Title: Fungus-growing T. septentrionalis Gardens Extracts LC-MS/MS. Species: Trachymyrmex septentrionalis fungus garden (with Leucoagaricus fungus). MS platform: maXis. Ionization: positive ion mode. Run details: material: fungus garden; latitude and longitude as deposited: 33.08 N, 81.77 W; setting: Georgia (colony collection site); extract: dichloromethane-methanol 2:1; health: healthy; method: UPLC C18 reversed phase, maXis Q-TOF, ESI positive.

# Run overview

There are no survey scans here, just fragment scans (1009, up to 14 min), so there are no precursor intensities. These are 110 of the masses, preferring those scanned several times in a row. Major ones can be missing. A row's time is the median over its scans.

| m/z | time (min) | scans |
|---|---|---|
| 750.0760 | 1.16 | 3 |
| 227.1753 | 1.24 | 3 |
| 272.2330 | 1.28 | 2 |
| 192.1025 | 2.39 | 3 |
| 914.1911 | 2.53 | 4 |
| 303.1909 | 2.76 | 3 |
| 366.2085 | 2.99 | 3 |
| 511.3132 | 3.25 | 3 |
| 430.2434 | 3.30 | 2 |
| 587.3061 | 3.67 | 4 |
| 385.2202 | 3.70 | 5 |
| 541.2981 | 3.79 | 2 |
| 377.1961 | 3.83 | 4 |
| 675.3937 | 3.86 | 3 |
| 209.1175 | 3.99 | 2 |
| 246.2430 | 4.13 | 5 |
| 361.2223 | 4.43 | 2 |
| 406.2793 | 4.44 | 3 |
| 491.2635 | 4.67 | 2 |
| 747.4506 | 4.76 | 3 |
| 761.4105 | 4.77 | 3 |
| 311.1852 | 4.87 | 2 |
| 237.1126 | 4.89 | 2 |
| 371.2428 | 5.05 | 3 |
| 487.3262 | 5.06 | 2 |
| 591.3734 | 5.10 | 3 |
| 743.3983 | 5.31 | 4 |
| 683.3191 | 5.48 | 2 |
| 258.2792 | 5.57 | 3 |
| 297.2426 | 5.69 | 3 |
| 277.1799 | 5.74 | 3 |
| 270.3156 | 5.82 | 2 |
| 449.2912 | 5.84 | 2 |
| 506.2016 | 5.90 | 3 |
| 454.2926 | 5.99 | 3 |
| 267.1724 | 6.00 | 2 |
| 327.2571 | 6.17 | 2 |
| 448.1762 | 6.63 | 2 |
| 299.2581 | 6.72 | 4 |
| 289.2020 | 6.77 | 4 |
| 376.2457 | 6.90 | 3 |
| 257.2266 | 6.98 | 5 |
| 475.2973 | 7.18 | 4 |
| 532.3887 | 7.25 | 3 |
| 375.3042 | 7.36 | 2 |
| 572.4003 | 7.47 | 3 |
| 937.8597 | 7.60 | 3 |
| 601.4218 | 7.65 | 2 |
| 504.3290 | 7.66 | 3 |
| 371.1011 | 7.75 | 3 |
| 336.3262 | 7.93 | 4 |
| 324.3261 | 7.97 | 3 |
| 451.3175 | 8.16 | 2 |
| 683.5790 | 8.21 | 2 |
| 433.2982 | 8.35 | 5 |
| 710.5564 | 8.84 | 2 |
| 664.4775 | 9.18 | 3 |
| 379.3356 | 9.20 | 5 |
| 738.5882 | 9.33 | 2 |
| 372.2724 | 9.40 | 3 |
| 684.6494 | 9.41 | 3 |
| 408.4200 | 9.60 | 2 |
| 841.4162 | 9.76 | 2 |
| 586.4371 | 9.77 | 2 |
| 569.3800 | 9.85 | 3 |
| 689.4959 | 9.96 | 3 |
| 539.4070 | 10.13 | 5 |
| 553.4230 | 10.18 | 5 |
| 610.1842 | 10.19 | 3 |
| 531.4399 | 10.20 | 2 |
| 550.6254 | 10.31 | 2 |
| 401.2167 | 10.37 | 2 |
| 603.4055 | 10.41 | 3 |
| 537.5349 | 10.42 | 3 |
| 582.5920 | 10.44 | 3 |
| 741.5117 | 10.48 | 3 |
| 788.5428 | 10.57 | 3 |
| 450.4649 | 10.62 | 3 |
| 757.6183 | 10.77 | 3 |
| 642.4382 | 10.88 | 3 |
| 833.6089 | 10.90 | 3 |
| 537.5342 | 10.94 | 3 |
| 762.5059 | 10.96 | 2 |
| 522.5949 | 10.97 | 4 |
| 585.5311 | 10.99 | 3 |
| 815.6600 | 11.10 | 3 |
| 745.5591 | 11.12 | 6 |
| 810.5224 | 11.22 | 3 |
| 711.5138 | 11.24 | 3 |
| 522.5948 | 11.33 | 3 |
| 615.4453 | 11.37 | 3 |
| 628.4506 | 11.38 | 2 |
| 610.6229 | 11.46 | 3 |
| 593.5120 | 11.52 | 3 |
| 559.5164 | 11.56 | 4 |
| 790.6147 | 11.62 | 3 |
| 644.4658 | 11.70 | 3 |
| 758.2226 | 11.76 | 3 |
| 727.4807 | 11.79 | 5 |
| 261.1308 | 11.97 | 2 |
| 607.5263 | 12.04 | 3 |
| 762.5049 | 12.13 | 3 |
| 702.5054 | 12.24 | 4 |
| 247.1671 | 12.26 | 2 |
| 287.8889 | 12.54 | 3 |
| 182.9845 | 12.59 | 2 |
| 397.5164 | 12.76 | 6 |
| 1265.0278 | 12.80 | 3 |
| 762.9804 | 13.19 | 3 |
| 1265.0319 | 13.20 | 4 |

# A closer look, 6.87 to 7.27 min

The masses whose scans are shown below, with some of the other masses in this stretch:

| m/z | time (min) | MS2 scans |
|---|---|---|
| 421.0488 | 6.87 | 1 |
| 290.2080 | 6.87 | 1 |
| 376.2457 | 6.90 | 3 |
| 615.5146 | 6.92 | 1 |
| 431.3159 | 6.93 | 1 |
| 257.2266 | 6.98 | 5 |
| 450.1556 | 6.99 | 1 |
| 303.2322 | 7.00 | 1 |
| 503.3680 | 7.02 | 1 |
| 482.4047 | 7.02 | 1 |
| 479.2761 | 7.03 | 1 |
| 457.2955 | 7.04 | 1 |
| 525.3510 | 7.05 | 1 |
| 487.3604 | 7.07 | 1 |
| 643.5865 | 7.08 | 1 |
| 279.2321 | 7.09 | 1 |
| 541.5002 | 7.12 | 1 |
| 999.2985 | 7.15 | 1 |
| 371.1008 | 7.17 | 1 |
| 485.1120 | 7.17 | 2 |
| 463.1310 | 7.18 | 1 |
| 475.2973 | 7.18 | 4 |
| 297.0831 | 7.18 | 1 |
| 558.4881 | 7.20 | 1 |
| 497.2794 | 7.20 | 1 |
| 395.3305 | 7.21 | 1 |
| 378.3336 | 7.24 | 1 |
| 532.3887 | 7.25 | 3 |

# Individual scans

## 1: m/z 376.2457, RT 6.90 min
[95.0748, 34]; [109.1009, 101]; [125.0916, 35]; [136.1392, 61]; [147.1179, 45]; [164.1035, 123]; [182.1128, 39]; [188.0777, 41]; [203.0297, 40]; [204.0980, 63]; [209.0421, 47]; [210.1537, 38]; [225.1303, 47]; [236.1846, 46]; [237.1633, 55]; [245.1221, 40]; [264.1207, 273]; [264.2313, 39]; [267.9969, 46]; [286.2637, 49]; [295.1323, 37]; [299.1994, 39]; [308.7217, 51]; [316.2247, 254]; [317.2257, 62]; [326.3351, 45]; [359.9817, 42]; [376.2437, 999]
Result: Tentative composition C20H35NNaO4+. A better scan would help confirm this.
Assigned peaks: 376.2437 = C20H35NNaO4+ precursor; 316.2247 = C18H31NNaO2+ (C2H4O2 lost); 264.1207 = C12H19NNaO4+; 237.1633 = C18H21+; 236.1846 = C11H26NO4+; 204.0980 = C10H15NNaO2+; 164.1035 = C8H15NNaO+; 147.1179 = C11H15+; 109.1009 = C8H13+

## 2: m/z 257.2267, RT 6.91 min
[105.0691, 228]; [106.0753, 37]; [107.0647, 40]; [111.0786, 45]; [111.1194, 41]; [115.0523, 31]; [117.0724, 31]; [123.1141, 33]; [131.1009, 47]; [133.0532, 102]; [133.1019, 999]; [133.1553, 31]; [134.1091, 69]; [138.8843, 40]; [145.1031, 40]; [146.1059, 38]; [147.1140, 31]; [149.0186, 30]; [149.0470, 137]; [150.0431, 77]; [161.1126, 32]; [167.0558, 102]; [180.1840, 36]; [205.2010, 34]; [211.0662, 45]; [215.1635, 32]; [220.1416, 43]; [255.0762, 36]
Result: Tentative composition C19H29+.
Assigned peaks: 133.1019 = C10H13+; 105.0691 = C8H9+

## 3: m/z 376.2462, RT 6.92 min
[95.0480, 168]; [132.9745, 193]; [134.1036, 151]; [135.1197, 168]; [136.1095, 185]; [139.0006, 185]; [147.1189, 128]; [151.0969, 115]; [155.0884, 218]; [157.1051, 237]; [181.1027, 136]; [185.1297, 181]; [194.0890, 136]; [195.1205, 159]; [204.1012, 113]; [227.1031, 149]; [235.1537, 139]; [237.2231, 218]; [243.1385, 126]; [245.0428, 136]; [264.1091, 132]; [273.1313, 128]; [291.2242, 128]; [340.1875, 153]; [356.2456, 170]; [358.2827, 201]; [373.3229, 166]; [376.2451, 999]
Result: Tentative composition C20H35NNaO4+. A better scan would help confirm this.

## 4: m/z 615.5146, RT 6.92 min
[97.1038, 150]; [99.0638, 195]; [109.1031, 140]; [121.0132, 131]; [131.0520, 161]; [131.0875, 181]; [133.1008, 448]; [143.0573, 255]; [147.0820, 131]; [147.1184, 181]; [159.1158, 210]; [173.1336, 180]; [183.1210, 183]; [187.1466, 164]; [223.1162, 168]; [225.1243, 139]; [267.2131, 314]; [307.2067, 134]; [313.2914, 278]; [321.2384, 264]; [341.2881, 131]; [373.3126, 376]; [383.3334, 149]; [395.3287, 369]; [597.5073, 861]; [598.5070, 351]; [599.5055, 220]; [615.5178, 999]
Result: Neutral losses: H2O to 597.5073. Fragments with one fitting formula: 173.1336 C13H17+. Formula: undetermined. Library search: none.

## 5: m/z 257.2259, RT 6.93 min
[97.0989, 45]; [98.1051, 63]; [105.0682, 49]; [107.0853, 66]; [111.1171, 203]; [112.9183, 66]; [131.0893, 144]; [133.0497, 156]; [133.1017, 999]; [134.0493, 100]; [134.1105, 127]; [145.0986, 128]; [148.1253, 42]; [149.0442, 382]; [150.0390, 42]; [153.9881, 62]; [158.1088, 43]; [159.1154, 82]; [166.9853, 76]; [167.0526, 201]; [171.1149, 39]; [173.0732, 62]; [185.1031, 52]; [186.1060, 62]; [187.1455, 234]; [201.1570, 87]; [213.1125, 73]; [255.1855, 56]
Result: Tentative composition C19H29+. Some main peaks are unassigned, so the spectrum may be mixed.

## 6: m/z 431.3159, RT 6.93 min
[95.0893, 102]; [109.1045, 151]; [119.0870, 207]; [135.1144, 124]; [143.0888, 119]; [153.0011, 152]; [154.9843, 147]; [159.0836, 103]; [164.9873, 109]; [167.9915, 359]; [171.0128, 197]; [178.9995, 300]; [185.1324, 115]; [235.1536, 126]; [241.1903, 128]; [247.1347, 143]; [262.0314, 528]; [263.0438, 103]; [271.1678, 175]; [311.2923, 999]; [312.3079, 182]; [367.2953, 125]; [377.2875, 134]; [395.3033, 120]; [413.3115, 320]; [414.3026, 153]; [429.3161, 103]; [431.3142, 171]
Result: Tentative composition C27H43O4+. Some main peaks are unassigned, so the spectrum may be mixed.

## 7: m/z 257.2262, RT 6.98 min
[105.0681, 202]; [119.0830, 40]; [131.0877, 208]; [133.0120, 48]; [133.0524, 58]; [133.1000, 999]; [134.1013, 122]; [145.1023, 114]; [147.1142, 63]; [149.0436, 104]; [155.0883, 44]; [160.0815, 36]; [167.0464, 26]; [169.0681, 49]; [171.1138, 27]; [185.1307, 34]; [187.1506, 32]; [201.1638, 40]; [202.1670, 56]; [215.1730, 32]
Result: Tentative composition C19H29+. Possibly formed in the source.

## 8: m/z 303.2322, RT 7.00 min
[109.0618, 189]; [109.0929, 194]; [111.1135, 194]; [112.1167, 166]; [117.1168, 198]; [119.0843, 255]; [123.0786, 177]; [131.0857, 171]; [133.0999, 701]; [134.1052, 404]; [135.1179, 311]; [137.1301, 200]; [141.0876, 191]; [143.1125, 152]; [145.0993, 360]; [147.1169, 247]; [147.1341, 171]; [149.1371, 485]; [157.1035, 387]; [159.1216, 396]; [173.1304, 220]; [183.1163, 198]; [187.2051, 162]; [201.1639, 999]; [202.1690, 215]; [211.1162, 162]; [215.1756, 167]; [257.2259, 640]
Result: Ion formula C20H31O2+; adduct and structure open. Some main peaks are unassigned, so the spectrum may be mixed.

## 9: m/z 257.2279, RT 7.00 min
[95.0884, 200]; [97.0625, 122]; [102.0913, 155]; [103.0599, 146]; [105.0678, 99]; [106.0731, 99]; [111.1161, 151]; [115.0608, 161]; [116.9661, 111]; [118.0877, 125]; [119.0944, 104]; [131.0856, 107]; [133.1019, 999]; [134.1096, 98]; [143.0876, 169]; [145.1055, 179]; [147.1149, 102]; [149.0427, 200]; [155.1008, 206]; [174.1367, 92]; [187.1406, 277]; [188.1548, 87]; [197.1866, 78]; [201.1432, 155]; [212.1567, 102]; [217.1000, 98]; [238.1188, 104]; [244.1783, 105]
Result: Fragments with one fitting formula: 133.1019 C10H13+, 131.0856 C10H11+, 111.1161 C8H15+. Formula: undetermined. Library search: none.

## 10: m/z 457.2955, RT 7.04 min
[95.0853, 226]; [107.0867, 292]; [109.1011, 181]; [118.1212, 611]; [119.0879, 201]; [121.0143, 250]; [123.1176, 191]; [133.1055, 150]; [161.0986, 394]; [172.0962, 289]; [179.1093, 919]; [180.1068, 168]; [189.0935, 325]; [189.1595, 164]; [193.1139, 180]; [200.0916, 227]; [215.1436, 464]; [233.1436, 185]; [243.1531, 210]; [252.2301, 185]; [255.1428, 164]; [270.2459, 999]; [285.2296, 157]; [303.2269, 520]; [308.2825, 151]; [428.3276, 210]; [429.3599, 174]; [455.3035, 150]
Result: Fragments with one fitting formula: 123.1176 C9H15+, 109.1011 C8H13+, 107.0867 C8H11+, 95.0853 C7H11+. Formula: undetermined. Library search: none.

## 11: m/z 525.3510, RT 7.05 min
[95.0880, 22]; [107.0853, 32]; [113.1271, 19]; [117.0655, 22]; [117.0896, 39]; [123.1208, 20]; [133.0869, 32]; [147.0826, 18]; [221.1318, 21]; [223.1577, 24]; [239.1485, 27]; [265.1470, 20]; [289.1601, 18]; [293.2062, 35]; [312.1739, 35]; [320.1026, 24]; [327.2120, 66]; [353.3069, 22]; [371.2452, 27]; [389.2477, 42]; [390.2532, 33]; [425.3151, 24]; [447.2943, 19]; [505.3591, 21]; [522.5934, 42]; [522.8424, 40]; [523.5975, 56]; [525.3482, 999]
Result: Fragments with one fitting formula: 117.0655 C4H9N2O2+, 107.0853 C8H11+. Formula: undetermined. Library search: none.

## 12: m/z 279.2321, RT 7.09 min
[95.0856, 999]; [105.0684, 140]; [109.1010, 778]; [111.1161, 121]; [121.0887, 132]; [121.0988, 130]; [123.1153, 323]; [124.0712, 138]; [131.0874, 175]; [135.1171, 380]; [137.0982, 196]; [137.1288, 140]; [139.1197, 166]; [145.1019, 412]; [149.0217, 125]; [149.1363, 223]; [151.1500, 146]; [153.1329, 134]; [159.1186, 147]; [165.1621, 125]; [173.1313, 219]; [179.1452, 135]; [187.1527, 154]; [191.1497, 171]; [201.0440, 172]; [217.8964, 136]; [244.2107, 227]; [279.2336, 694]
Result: Ion formula C18H31O2+; adduct and structure open.

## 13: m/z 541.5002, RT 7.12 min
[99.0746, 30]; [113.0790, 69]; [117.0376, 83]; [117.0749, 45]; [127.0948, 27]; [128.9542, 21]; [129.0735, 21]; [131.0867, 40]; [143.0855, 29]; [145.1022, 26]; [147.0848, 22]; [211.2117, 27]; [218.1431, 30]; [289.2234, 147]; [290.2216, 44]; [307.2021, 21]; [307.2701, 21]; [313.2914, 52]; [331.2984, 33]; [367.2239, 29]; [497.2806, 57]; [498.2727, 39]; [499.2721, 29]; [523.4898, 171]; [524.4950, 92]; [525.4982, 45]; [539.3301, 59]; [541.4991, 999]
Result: Neutral losses: H2O to 523.4898. Fragments with one fitting formula: 145.1022 C11H13+, 143.0855 C11H11+, 131.0867 C10H11+. Formula: undetermined. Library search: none.

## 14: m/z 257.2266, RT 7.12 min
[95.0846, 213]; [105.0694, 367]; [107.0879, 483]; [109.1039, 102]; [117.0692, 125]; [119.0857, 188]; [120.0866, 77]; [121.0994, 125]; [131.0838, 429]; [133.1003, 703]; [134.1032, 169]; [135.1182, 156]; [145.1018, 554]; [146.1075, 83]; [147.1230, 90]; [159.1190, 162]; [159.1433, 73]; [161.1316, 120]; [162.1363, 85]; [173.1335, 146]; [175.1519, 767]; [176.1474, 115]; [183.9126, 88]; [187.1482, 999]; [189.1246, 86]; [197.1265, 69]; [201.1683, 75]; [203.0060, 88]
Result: Ion formula C19H29+; adduct and structure open.
Assigned peaks: 187.1482 = C14H19+ (C5H10 lost); 173.1335 = C13H17+ (C6H12 lost); 161.1316 = C12H17+ (C7H12 lost); 145.1018 = C11H13+; 135.1182 = C10H15+; 133.1003 = C10H13+; 119.0857 = C9H11+; 117.0692 = C9H9+; 105.0694 = C8H9+; 95.0846 = C7H11+

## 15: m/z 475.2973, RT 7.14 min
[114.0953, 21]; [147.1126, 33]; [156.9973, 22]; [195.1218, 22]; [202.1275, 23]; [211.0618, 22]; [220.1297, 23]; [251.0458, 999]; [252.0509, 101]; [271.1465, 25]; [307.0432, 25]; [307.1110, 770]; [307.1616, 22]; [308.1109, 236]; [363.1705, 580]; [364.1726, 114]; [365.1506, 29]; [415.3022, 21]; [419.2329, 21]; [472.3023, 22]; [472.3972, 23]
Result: C28H44O4P+; most likely C28H43O4P as [M+H]+. No structure assigned.
Assigned peaks: 363.1705 = C20H28O4P+; 307.1110 = C16H20O4P+; 251.0458 = C12H12O4P+

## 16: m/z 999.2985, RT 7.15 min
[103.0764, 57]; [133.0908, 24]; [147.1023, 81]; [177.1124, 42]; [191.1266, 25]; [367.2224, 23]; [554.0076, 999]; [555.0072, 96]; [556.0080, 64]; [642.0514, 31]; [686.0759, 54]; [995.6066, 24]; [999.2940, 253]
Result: Fragments with one fitting formula: 147.1023 C7H15O3+, 103.0764 C5H11O2+. Formula: undetermined. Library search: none.

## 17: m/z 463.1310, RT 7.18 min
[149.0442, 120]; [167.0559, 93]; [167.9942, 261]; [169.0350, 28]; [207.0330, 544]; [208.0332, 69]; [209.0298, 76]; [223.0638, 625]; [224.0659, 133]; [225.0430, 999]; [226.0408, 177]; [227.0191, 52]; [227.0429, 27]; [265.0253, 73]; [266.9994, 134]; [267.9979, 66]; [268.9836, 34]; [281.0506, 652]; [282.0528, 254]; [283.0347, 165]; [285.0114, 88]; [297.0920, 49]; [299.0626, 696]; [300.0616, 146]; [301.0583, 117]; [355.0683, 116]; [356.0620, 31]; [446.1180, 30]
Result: Formula: undetermined. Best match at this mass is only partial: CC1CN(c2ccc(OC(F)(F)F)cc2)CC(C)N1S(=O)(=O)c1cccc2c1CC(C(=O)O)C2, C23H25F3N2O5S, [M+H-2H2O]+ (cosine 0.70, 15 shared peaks).

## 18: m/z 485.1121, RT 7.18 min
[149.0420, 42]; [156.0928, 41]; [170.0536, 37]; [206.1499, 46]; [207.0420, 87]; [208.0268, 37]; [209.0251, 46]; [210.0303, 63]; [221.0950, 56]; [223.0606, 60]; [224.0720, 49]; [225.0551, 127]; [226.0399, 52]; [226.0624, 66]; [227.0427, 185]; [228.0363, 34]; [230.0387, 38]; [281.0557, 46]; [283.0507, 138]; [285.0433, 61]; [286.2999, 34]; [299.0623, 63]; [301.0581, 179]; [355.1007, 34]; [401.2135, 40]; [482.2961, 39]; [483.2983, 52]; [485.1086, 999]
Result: Likely siloxane background ion.

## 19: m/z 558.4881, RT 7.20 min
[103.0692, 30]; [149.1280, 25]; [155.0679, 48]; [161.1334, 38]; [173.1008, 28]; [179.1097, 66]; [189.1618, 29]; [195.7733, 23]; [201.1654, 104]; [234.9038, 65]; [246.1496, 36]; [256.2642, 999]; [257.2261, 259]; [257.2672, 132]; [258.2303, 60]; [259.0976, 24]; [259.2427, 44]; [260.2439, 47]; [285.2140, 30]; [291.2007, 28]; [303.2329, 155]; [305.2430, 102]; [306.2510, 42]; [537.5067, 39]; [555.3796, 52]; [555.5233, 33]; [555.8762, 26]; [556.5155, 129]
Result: Tentative composition C36H64NO3+.
Assigned peaks: 303.2329 = C20H31O2+; 259.2427 = C19H31+; 257.2261 = C19H29+; 256.2642 = C16H34NO+; 201.1654 = C15H21+

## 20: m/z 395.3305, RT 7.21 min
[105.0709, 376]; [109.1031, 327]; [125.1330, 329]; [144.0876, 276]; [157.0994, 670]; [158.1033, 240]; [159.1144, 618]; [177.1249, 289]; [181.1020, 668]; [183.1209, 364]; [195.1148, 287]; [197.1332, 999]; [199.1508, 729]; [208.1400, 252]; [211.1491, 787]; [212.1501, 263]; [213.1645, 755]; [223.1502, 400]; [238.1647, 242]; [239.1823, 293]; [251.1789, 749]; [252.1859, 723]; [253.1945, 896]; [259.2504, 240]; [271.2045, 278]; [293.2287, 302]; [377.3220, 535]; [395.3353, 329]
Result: Ion formula C28H43O+; adduct and structure open.
Assigned peaks: 395.3353 = C28H43O+ precursor; 377.3220 = C28H41+ (H2O lost); 293.2287 = C22H29+; 271.2045 = C19H27O+; 253.1945 = C19H25+; 252.1859 = C19H24+•; 251.1789 = C19H23+; 213.1645 = C16H21+; 211.1491 = C16H19+; 197.1332 = C15H17+; 181.1020 = C14H13+; 125.1330 = C9H17+; 105.0709 = C8H9+
Ranked candidates for C28H42O [M+H]+: 0.09 dehydroergosterol, CC(C)C(C)C=CC(C)C1CCC2C3=CC=C4CC(O)CCC4(C)C3=CCC21C; 0.07 CC(C)=C(C)C=CC(C)C1CCC2C3=CC=C4CC(O)CCC4(C)C3CCC21C; 0.06 ergosta-5,7,22,24(28)-tetraen-3beta-ol, C=C(C=CC(C)C1CCC2C3=CC=C4CC(O)CCC4(C)C3CCC21C)C(C)C; 0.78 none of these

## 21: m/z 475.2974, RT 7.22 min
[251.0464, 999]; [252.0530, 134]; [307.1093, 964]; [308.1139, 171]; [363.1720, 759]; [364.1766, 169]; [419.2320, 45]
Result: C28H44O4P+; most likely C28H43O4P as [M+H]+. No structure assigned. Likely class: Organic phosphoric acids and derivatives.
Assigned peaks: 419.2320 = C24H36O4P+ (C4H8 lost); 363.1720 = C20H28O4P+; 307.1093 = C16H20O4P+; 252.0530 = C12H13O4P+•; 251.0464 = C12H12O4P+

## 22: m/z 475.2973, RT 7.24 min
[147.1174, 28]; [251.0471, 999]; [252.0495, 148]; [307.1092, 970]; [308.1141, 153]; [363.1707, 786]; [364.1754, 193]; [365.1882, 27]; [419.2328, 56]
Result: C28H44O4P+; most likely C28H43O4P as [M+H]+. No structure assigned.
Assigned peaks: 419.2328 = C24H36O4P+ (C4H8 lost); 363.1707 = C20H28O4P+; 307.1092 = C16H20O4P+; 251.0471 = C12H12O4P+

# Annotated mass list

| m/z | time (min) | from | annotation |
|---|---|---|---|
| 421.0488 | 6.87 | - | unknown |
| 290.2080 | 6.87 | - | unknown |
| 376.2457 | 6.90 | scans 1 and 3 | tentatively C20H35NNaO4+ |
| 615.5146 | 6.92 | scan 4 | unknown |
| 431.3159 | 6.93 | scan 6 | tentatively C27H43O4+ (the spectrum may be mixed) |
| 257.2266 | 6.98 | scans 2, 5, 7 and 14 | tentatively C19H29+ |
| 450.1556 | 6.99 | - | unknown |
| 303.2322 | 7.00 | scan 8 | probably C20H31O2+ (the spectrum may be mixed) |
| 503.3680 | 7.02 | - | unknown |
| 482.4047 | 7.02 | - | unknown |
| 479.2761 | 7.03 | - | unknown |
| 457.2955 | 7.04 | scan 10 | unknown |
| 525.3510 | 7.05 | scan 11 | unknown |
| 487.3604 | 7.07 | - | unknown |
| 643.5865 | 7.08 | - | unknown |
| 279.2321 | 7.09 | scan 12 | probably C18H31O2+ |
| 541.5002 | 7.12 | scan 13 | unknown |
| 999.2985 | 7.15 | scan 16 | unknown |
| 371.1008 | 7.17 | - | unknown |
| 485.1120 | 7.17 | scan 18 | probably a siloxane background ion |
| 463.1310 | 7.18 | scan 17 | unknown |
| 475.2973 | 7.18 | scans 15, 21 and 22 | probably C28H43O4P [M+H]+ |
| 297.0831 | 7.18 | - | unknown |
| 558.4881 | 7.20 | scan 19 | tentatively C36H64NO3+ |
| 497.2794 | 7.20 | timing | probably [M+Na]+ of the molecule that gives 475.2973 (C28H43O4P) |
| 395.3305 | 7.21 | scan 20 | C28H43O+ |
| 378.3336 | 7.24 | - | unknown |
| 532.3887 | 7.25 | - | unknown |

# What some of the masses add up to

- At 7.18 min, 2 masses probably come from one molecule, C28H43O4P: 475.2973 [M+H]+ and 497.2794 [M+Na]+.